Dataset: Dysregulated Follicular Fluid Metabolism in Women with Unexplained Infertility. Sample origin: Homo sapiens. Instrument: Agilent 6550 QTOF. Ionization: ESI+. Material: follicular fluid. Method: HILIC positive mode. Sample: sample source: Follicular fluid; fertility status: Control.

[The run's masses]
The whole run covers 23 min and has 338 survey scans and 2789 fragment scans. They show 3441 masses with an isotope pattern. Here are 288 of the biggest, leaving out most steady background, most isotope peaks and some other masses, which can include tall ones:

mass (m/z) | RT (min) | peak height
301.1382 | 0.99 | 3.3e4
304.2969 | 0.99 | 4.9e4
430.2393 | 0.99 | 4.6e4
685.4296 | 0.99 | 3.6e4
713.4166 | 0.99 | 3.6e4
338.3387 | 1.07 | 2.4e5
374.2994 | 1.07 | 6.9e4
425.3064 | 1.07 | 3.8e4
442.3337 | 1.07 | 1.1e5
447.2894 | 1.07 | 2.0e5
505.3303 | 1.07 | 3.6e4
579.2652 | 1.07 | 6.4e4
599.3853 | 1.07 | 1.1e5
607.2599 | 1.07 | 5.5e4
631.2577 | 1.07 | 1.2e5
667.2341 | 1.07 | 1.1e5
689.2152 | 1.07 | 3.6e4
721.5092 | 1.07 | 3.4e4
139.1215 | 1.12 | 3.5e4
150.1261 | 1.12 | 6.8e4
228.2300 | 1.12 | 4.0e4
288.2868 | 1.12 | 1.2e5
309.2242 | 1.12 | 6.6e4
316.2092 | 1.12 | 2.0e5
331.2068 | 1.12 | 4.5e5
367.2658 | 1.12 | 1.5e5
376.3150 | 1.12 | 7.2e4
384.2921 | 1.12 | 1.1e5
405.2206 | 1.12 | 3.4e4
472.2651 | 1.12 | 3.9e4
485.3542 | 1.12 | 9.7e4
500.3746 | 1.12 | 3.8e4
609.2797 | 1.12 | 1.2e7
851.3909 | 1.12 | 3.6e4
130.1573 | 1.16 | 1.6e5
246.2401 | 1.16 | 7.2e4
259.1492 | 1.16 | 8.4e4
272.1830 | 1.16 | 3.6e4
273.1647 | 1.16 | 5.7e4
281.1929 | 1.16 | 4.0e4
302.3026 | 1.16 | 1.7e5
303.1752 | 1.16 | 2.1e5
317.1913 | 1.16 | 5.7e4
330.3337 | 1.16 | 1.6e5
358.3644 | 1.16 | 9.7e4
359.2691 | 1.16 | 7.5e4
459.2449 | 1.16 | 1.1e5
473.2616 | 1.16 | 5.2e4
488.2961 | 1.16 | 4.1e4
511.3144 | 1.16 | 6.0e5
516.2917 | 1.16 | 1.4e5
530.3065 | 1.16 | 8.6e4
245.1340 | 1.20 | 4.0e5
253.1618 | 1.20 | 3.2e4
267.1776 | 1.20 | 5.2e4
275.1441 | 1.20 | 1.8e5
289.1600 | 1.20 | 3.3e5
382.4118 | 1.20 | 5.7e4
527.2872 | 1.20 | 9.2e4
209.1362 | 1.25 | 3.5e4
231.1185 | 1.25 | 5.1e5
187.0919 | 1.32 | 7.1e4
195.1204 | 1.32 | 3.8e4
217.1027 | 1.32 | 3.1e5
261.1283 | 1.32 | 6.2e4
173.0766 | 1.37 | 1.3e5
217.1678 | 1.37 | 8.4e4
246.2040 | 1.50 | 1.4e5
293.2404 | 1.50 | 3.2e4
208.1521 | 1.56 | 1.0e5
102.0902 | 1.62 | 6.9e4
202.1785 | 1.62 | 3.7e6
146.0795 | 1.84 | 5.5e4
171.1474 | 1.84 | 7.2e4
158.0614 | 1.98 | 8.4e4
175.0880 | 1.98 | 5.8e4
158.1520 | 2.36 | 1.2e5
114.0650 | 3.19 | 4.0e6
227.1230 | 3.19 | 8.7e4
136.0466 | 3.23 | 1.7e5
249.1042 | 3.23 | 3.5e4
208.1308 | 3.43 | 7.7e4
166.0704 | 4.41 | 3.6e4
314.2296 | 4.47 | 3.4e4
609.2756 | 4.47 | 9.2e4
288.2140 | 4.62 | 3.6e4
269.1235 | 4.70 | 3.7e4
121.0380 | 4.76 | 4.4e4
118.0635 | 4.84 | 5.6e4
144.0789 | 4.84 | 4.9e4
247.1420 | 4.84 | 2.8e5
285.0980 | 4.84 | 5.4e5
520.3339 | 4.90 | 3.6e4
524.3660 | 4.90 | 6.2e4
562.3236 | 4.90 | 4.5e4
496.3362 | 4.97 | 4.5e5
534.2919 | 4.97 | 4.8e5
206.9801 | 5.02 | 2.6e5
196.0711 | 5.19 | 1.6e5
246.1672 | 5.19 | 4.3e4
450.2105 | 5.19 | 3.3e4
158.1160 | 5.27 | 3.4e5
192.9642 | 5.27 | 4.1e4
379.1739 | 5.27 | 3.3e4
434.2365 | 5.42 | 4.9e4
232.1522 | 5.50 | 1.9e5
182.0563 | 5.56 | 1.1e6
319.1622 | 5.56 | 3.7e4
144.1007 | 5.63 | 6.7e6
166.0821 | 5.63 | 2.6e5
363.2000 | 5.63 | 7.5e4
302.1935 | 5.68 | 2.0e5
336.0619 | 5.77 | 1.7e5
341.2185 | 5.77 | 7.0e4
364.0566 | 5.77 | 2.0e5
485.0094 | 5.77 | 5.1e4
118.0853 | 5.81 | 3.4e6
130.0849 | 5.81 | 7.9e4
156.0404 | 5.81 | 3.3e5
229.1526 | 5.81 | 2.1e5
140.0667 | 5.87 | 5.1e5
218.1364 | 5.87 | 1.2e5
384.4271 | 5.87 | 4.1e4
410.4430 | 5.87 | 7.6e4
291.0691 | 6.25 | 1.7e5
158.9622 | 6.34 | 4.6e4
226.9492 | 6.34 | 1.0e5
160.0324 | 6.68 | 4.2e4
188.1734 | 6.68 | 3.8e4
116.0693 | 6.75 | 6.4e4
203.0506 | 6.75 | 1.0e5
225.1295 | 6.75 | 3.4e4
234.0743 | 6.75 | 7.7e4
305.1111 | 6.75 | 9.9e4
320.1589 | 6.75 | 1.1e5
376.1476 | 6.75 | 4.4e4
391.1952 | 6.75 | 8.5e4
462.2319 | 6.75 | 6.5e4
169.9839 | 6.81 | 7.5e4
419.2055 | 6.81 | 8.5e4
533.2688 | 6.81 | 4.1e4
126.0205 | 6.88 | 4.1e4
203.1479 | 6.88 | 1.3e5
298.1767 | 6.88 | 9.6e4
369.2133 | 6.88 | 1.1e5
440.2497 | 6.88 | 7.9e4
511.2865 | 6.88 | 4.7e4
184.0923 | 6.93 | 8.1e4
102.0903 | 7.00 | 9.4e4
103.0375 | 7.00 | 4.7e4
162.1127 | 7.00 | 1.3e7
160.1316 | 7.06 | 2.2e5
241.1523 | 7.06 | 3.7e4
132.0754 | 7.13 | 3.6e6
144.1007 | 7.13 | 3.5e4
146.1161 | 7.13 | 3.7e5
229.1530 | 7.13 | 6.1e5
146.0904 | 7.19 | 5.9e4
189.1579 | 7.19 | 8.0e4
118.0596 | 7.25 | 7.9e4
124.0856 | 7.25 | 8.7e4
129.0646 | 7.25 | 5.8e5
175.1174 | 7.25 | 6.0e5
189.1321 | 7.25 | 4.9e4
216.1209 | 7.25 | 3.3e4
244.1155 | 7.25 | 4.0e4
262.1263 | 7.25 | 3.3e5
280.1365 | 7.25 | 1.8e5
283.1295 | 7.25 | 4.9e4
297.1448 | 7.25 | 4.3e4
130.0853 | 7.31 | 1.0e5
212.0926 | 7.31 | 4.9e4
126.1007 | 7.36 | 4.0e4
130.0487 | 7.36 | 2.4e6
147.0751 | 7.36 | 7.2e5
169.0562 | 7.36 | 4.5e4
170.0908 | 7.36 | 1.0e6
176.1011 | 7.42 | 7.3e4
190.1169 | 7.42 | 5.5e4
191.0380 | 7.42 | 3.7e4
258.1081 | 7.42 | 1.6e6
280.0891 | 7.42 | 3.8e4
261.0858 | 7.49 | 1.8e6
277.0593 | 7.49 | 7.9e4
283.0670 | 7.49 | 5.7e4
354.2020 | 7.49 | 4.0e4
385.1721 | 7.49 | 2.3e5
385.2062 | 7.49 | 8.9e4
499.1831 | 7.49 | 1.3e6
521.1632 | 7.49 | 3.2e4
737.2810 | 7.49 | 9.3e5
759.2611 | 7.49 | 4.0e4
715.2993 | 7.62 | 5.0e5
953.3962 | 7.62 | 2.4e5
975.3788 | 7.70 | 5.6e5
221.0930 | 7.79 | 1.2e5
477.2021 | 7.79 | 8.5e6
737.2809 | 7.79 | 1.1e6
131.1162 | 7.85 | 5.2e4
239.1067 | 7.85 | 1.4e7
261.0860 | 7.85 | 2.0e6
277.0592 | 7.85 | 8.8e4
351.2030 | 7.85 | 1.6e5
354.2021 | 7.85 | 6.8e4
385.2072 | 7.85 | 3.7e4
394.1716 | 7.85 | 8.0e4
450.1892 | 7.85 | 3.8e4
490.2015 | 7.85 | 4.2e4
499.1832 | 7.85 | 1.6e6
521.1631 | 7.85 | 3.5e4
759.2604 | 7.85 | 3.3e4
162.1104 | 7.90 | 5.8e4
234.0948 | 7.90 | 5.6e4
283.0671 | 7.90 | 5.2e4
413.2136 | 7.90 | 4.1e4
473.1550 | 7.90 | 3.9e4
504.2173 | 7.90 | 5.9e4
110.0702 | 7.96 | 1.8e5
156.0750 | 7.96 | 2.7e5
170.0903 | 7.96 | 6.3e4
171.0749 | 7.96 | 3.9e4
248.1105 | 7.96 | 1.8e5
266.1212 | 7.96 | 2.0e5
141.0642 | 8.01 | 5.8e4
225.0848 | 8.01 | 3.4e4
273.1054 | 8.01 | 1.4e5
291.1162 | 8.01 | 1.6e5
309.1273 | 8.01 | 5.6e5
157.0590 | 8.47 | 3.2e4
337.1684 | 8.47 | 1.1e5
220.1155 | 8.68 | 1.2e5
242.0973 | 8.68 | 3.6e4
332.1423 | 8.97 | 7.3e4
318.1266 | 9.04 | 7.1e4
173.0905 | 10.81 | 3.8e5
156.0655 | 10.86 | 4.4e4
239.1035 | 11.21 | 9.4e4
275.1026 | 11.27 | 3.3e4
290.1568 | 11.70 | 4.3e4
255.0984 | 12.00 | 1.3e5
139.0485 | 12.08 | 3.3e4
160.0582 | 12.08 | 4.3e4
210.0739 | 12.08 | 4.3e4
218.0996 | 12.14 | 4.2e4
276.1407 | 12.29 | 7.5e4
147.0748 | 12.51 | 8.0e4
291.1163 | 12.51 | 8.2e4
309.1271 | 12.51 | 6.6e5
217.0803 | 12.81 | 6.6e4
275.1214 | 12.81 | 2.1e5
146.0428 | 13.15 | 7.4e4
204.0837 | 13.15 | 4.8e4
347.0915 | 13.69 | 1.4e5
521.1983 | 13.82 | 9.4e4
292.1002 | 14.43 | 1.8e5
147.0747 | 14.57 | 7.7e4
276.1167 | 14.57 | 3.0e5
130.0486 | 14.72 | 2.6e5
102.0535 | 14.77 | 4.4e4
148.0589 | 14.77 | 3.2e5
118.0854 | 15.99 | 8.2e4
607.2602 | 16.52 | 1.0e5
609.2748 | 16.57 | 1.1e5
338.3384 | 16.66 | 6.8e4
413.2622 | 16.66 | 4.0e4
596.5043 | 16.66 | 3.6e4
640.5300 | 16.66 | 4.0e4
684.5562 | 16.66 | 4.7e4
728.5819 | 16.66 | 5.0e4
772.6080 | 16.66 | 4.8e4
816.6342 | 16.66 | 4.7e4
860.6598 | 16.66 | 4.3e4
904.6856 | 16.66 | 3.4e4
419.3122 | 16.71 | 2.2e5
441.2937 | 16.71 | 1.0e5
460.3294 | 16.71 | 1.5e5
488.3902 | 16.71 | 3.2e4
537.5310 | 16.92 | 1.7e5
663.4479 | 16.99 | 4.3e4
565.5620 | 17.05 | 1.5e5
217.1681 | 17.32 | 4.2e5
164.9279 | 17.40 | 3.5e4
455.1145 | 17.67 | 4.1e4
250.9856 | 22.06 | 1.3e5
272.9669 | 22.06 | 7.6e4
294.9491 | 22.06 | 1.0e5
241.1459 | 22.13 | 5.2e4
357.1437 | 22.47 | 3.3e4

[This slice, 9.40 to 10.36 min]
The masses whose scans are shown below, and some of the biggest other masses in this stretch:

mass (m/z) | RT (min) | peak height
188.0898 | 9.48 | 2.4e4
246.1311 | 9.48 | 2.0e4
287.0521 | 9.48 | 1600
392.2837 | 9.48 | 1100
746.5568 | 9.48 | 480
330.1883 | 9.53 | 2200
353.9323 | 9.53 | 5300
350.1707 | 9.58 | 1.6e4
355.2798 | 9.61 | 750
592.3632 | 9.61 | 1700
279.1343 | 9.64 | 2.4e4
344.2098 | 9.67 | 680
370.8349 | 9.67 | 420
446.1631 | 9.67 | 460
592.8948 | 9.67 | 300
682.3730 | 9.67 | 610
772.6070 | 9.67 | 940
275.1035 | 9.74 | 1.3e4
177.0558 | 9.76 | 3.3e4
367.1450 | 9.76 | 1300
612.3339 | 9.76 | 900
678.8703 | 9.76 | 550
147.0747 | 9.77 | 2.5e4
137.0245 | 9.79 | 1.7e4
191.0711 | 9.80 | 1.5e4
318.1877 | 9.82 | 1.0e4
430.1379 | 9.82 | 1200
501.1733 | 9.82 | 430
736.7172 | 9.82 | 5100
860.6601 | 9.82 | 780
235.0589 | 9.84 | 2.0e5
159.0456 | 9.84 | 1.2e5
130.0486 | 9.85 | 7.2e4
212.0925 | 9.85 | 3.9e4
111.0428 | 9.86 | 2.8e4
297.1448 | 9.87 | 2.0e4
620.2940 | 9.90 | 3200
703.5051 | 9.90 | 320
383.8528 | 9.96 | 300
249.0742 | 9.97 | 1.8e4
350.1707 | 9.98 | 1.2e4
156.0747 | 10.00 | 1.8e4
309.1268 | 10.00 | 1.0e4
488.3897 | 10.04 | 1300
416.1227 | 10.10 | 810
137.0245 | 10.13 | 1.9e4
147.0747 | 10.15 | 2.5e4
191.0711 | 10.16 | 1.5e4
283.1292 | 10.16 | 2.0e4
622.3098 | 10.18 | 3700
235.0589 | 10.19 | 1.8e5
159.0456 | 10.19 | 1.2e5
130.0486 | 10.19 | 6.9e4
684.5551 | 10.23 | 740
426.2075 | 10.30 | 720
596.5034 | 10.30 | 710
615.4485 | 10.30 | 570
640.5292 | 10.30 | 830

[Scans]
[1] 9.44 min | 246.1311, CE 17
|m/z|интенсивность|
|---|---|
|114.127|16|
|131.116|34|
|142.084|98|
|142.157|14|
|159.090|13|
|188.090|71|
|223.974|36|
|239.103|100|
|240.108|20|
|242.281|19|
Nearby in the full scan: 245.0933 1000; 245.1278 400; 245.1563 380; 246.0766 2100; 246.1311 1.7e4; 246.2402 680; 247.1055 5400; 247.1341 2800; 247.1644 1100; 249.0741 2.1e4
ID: By mass alone: 142.157 C9H20N+, 114.127 C7H16N+.

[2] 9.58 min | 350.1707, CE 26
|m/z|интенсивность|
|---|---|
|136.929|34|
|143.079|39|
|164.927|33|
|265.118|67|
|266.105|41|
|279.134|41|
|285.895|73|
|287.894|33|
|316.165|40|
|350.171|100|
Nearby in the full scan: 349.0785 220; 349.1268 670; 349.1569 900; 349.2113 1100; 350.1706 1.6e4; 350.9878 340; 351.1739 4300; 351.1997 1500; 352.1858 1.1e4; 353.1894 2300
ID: By mass alone: 143.079 C6H11N2O2+.

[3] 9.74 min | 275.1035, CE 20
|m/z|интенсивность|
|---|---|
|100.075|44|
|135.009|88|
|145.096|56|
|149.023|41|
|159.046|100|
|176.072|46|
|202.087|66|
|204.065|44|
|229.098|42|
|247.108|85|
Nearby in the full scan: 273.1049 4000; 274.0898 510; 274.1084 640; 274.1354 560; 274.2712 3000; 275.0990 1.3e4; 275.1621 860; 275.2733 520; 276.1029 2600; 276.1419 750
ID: Losses from the precursor: CO to 247.108, CH2O2 to 229.098. By mass alone: 145.096 C6H13N2O2+.

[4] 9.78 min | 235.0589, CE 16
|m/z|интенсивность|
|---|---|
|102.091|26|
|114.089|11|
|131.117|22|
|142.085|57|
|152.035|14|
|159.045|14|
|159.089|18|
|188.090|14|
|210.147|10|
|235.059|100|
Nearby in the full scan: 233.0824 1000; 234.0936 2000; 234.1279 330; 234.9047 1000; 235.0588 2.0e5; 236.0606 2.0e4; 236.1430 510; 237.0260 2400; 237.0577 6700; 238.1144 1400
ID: By mass alone: 102.091 C5H12NO+.

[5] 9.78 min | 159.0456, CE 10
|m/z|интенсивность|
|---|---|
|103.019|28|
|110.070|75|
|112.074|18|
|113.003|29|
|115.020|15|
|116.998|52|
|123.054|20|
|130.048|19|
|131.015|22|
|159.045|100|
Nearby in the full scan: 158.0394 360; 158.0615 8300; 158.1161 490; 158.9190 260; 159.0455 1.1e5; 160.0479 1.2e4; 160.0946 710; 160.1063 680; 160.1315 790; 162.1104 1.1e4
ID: Ion formula probably C7H11O2S+. May be an in-source fragment. Much of the strong signal is not assigned to this ion.

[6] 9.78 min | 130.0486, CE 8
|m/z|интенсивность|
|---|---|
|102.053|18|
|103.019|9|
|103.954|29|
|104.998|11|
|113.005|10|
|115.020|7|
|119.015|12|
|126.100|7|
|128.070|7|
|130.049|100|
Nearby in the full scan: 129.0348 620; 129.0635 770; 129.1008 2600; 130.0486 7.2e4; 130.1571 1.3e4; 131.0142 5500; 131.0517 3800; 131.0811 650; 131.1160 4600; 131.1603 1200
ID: Ion formula probably C5H8NO3+.

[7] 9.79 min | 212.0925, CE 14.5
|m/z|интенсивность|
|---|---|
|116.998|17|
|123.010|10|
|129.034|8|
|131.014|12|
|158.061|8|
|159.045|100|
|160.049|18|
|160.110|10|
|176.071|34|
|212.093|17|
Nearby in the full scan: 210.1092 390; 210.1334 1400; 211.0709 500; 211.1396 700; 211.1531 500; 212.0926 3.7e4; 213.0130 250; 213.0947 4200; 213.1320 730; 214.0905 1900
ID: Losses from the precursor: 2 H2O to 176.071.

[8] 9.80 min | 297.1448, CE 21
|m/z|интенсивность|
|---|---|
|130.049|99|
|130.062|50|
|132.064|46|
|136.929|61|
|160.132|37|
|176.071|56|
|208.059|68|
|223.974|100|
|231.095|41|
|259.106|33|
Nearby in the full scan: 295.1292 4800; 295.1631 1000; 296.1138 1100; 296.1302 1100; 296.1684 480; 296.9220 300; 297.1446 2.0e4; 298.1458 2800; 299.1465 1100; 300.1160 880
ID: By mass alone: 132.064 C5H10NO3+, 130.049 C5H8NO3+.

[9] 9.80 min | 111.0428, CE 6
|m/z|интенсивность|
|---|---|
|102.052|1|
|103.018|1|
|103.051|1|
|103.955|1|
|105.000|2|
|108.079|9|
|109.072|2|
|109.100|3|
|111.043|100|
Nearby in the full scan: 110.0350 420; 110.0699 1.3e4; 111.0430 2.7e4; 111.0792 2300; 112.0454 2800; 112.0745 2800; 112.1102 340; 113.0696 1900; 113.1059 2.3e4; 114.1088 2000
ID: Ion formula probably C6H7O2+. May be an in-source fragment.

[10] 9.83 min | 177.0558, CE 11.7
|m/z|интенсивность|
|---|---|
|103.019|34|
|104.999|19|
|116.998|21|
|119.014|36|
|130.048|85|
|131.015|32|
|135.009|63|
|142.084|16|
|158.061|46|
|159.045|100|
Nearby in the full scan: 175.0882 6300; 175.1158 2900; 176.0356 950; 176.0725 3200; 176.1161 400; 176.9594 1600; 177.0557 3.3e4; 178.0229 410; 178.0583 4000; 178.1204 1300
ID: Reads as iron adduct ion (FeC6H17O2+).

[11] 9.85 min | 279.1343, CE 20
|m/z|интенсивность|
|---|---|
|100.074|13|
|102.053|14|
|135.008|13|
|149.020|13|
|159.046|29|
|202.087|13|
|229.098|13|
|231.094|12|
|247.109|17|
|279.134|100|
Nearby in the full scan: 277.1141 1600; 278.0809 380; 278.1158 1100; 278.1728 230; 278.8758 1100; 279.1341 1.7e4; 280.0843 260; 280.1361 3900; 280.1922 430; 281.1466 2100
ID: Losses from the precursor: CH4O to 247.109. By mass alone: 102.053 C4H8NO2+. Tentative formulas, best first: C11H23N2O4S+ 0.12.

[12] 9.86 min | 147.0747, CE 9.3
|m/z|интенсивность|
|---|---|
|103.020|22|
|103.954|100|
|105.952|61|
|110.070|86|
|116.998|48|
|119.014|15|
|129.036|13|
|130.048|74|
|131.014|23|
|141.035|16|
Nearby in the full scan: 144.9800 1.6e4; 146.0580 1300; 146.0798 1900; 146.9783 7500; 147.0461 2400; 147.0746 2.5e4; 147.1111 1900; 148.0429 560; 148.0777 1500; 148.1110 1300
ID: Ion formula probably C5H11N2O3+. This ion alone may not settle the call. Much of the strong signal is not assigned to this ion.

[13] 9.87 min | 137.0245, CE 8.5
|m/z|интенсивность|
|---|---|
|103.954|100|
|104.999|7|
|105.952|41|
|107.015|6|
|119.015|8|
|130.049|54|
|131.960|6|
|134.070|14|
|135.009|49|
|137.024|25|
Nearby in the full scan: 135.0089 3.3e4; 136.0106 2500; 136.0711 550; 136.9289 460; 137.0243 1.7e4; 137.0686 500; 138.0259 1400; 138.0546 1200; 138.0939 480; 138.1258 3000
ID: Unassigned.

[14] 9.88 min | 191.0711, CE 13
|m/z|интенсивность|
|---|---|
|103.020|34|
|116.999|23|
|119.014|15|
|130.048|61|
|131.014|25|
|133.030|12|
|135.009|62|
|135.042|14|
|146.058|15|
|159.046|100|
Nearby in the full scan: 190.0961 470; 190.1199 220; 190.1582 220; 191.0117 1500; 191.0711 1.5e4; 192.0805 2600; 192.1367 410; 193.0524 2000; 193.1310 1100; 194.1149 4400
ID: Reads as iron adduct ion (FeC7H19O2+).

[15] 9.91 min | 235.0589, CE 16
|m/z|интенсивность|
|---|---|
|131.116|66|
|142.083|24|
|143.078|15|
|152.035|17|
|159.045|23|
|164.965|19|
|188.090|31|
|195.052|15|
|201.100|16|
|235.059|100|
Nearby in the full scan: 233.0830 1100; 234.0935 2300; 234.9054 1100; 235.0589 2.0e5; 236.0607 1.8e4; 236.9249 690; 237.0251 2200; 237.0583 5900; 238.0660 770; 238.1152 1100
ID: Unknown.

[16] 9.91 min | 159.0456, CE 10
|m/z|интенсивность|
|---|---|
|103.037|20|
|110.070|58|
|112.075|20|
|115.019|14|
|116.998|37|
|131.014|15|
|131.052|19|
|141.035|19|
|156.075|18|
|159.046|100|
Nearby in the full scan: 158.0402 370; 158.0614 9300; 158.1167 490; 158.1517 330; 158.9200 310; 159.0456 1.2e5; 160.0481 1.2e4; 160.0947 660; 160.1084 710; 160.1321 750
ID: Losses from the precursor: H2O to 141.035, CO to 131.052, C2H4 to 131.014, C3H6 to 116.998. By mass alone: 110.070 C5H8N3+. Possible markers: 110.070 (histidine immonium).

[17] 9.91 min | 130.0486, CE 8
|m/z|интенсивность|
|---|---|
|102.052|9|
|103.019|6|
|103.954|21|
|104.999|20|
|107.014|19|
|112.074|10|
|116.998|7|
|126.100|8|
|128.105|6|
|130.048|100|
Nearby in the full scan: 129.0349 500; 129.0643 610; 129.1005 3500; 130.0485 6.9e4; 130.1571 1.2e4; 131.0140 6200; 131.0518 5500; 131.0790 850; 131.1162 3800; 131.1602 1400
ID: Ion formula probably C5H8NO3+.

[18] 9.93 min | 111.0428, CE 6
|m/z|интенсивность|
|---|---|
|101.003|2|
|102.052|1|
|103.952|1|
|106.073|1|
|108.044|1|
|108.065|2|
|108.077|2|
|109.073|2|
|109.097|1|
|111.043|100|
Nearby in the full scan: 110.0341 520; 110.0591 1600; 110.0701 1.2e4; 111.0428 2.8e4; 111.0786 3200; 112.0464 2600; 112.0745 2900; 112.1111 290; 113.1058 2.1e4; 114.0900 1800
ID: Ion formula probably C6H7O2+. May be an in-source fragment.

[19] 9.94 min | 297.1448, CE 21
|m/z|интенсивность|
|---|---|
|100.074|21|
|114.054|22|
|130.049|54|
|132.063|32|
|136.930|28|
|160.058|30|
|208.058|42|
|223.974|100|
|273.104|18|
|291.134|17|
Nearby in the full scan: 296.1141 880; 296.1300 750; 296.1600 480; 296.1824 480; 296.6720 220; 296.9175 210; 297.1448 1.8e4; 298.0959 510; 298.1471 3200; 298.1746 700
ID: By mass alone: 130.049 C5H8NO3+, 114.054 C5H8NO2+.

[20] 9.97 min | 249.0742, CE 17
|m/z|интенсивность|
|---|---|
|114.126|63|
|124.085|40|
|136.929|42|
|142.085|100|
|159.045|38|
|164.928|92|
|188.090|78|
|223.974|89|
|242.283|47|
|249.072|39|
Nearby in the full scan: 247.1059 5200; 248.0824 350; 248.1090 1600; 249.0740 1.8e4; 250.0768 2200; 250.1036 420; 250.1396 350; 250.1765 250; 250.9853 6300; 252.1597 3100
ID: By mass alone: 124.085 C6H10N3+.

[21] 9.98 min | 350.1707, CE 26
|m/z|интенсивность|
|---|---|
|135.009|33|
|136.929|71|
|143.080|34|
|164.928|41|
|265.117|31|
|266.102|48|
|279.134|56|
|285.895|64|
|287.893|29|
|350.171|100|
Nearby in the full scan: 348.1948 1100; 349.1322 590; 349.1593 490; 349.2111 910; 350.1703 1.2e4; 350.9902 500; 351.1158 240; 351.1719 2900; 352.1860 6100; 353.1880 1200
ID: By mass alone: 143.080 C6H11N2O2+.

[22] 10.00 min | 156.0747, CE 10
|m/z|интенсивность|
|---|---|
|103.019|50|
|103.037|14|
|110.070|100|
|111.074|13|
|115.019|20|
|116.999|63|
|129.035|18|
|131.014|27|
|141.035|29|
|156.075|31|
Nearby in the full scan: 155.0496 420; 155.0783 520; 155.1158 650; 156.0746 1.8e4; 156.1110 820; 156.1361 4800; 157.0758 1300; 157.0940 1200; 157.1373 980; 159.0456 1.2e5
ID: [M+H]+ of C6H9N3O2, probably histidine, NC(Cc1c[nH]cn1)C(=O)O. Much of the strong signal is not assigned to this ion.

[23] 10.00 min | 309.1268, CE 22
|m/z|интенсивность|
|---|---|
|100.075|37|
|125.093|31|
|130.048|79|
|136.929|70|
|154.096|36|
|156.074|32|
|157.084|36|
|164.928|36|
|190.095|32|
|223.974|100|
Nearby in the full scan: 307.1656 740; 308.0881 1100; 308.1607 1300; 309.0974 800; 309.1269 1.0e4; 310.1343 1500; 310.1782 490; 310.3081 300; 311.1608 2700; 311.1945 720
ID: Ion formula probably C11H21N2O8+. This spectrum alone may not be enough to confirm it.

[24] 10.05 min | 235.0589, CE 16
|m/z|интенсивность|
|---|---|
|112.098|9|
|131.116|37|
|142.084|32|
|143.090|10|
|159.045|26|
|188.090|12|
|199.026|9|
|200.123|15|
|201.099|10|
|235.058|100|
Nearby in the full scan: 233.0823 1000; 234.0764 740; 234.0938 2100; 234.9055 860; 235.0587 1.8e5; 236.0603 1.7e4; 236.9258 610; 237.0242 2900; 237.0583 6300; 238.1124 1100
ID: No annotation.

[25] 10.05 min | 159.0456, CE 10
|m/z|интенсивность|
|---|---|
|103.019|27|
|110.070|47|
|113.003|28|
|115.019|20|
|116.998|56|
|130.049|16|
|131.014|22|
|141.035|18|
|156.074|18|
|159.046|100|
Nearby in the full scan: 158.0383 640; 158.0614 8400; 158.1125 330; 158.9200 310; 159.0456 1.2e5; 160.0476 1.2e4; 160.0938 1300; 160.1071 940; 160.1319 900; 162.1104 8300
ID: Losses from the precursor: H2O to 141.035, C2H4 to 131.014, C3H6 to 116.998, C2H6O to 113.003.

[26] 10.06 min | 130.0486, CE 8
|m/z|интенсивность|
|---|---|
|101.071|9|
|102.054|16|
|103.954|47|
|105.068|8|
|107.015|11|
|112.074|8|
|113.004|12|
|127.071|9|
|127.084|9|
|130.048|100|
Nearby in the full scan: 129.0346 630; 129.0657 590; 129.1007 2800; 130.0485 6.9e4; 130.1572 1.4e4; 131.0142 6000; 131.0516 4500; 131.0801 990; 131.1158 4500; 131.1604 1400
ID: Ion formula probably C5H8NO3+.

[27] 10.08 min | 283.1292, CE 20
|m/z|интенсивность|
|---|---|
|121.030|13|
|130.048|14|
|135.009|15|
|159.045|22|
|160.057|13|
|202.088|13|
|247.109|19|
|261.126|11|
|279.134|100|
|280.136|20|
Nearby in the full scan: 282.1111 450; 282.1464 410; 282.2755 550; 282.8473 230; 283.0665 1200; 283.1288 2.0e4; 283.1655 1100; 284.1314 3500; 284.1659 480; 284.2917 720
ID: Ion formula probably C10H23N2O5S+. This scan alone may not settle the call. Much of the strong signal is not assigned to this ion.

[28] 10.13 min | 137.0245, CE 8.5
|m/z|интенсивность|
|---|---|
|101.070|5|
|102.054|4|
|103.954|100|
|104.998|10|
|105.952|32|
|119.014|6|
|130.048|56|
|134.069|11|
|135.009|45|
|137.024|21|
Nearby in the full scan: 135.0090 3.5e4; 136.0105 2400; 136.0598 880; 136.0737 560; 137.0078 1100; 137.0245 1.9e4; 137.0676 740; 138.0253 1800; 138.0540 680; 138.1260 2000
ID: No annotation.

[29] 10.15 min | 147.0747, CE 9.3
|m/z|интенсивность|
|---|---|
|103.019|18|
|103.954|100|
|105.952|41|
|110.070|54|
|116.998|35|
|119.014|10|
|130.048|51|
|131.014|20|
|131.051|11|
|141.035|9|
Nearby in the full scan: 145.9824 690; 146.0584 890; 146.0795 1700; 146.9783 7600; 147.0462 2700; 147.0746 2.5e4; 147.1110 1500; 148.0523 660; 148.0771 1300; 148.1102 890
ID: Losses from the precursor: NH3 to 130.048. By mass alone: 130.048 C5H8NO3+, 110.070 C5H8N3+. Possible markers: 110.070 (histidine immonium).

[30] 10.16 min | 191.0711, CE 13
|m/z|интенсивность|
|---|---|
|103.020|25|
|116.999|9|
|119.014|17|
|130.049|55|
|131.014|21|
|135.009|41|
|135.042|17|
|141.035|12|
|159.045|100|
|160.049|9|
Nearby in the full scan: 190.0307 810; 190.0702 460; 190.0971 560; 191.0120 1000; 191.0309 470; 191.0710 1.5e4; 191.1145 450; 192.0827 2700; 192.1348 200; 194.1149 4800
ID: Reads as iron adduct ion (FeC7H19O2+).

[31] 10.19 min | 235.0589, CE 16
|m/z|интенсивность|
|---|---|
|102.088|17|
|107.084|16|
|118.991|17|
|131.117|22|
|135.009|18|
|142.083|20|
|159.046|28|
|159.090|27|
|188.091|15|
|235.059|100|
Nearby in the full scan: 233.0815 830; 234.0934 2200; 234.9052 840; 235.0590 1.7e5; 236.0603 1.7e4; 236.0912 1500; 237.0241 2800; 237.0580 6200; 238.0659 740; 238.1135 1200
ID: Not annotated.

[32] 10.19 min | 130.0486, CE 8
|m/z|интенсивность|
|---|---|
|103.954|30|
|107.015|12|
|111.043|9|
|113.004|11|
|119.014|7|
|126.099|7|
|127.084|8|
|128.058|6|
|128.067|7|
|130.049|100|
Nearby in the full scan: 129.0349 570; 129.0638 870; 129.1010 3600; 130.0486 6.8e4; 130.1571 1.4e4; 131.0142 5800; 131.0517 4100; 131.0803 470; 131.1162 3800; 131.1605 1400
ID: Ion formula probably C5H8NO3+.

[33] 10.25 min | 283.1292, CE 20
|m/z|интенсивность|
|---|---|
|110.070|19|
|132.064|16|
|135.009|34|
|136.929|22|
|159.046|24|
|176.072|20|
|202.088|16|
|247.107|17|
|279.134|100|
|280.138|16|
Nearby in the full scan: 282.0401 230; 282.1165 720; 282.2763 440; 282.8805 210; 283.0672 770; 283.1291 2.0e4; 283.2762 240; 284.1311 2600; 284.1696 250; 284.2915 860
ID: Likely metal adduct ion.

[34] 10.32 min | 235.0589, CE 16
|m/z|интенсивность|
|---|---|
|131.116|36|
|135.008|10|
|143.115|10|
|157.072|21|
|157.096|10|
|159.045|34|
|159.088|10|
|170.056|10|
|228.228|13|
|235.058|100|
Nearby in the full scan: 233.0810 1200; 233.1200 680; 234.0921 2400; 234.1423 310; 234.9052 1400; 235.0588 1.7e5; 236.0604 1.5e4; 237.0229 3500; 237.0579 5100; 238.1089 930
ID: No confident match or formula.

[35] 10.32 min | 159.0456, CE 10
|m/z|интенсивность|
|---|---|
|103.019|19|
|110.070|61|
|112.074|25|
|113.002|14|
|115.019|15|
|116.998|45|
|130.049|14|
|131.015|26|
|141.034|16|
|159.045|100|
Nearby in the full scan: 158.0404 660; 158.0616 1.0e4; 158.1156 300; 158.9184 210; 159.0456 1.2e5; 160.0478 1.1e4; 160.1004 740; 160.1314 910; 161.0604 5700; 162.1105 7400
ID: Ion formula probably C7H11O2S+. May be an in-source fragment.

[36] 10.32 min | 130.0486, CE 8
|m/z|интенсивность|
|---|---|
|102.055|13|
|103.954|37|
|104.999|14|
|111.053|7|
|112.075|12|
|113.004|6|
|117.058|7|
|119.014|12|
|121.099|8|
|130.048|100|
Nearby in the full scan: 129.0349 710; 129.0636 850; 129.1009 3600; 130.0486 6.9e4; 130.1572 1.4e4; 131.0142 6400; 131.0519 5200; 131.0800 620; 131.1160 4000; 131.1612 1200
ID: Ion formula probably C5H8NO3+.

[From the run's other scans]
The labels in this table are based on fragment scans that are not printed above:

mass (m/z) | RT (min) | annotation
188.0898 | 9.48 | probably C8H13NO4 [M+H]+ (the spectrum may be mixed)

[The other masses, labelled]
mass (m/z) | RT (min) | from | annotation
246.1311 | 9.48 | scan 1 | unlabelled
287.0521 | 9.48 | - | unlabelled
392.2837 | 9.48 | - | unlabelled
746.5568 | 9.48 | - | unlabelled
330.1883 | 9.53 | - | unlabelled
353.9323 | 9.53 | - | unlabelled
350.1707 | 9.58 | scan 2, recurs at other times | unlabelled (perhaps background, or a peak's tail)
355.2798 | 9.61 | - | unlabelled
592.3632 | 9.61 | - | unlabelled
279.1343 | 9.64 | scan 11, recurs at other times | unlabelled (perhaps background, or a peak's tail)
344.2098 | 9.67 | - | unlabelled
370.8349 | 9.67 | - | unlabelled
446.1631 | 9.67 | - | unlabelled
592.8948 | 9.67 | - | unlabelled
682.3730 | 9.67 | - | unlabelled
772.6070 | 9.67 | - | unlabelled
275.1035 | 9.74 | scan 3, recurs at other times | unlabelled (perhaps background, or a peak's tail)
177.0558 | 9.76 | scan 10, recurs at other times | probably an iron adduct ion (perhaps background, or a peak's tail)
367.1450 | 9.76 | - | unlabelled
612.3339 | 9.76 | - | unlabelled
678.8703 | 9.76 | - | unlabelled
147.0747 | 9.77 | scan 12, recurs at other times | tentatively C5H11N2O3+ (the spectrum may be mixed) (perhaps background, or a peak's tail)
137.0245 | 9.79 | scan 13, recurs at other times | unlabelled (perhaps background, or a peak's tail)
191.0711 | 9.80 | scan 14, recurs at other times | probably an iron adduct ion (perhaps background, or a peak's tail)
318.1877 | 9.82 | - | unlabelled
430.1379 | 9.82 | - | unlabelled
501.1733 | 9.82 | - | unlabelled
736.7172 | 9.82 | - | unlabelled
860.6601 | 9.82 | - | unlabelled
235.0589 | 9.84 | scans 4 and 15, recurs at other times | unlabelled (perhaps background, or a peak's tail)
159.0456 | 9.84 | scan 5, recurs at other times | tentatively C7H11O2S+ (the spectrum may be mixed) (perhaps background, or a peak's tail)
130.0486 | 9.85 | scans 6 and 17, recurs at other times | tentatively C5H8NO3+ (perhaps background, or a peak's tail)
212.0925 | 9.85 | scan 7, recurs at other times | unlabelled (perhaps background, or a peak's tail)
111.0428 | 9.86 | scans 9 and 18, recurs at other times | tentatively C6H7O2+ (perhaps background, or a peak's tail)
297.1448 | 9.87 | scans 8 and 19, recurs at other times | unlabelled (perhaps background, or a peak's tail)
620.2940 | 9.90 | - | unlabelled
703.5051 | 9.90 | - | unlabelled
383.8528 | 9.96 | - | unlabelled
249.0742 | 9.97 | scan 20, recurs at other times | unlabelled (perhaps background, or a peak's tail)
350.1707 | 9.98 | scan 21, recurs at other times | unlabelled (perhaps background, or a peak's tail)
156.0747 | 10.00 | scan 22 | likely histidine, C6H9N3O2 [M+H]+ (the spectrum may be mixed)
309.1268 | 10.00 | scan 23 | tentatively C11H21N2O8+
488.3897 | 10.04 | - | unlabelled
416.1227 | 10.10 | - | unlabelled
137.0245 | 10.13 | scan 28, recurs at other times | unlabelled (perhaps background, or a peak's tail)
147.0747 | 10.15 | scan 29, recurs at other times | unlabelled (perhaps background, or a peak's tail)
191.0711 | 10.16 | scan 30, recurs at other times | probably an iron adduct ion (perhaps background, or a peak's tail)
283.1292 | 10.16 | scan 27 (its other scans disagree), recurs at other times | tentatively C10H23N2O5S+ (the spectrum may be mixed) (perhaps background, or a peak's tail)
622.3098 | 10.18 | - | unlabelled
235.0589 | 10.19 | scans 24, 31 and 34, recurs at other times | unlabelled (perhaps background, or a peak's tail)
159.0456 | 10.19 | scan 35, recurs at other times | tentatively C7H11O2S+ (perhaps background, or a peak's tail)
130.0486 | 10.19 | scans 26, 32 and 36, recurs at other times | tentatively C5H8NO3+ (perhaps background, or a peak's tail)
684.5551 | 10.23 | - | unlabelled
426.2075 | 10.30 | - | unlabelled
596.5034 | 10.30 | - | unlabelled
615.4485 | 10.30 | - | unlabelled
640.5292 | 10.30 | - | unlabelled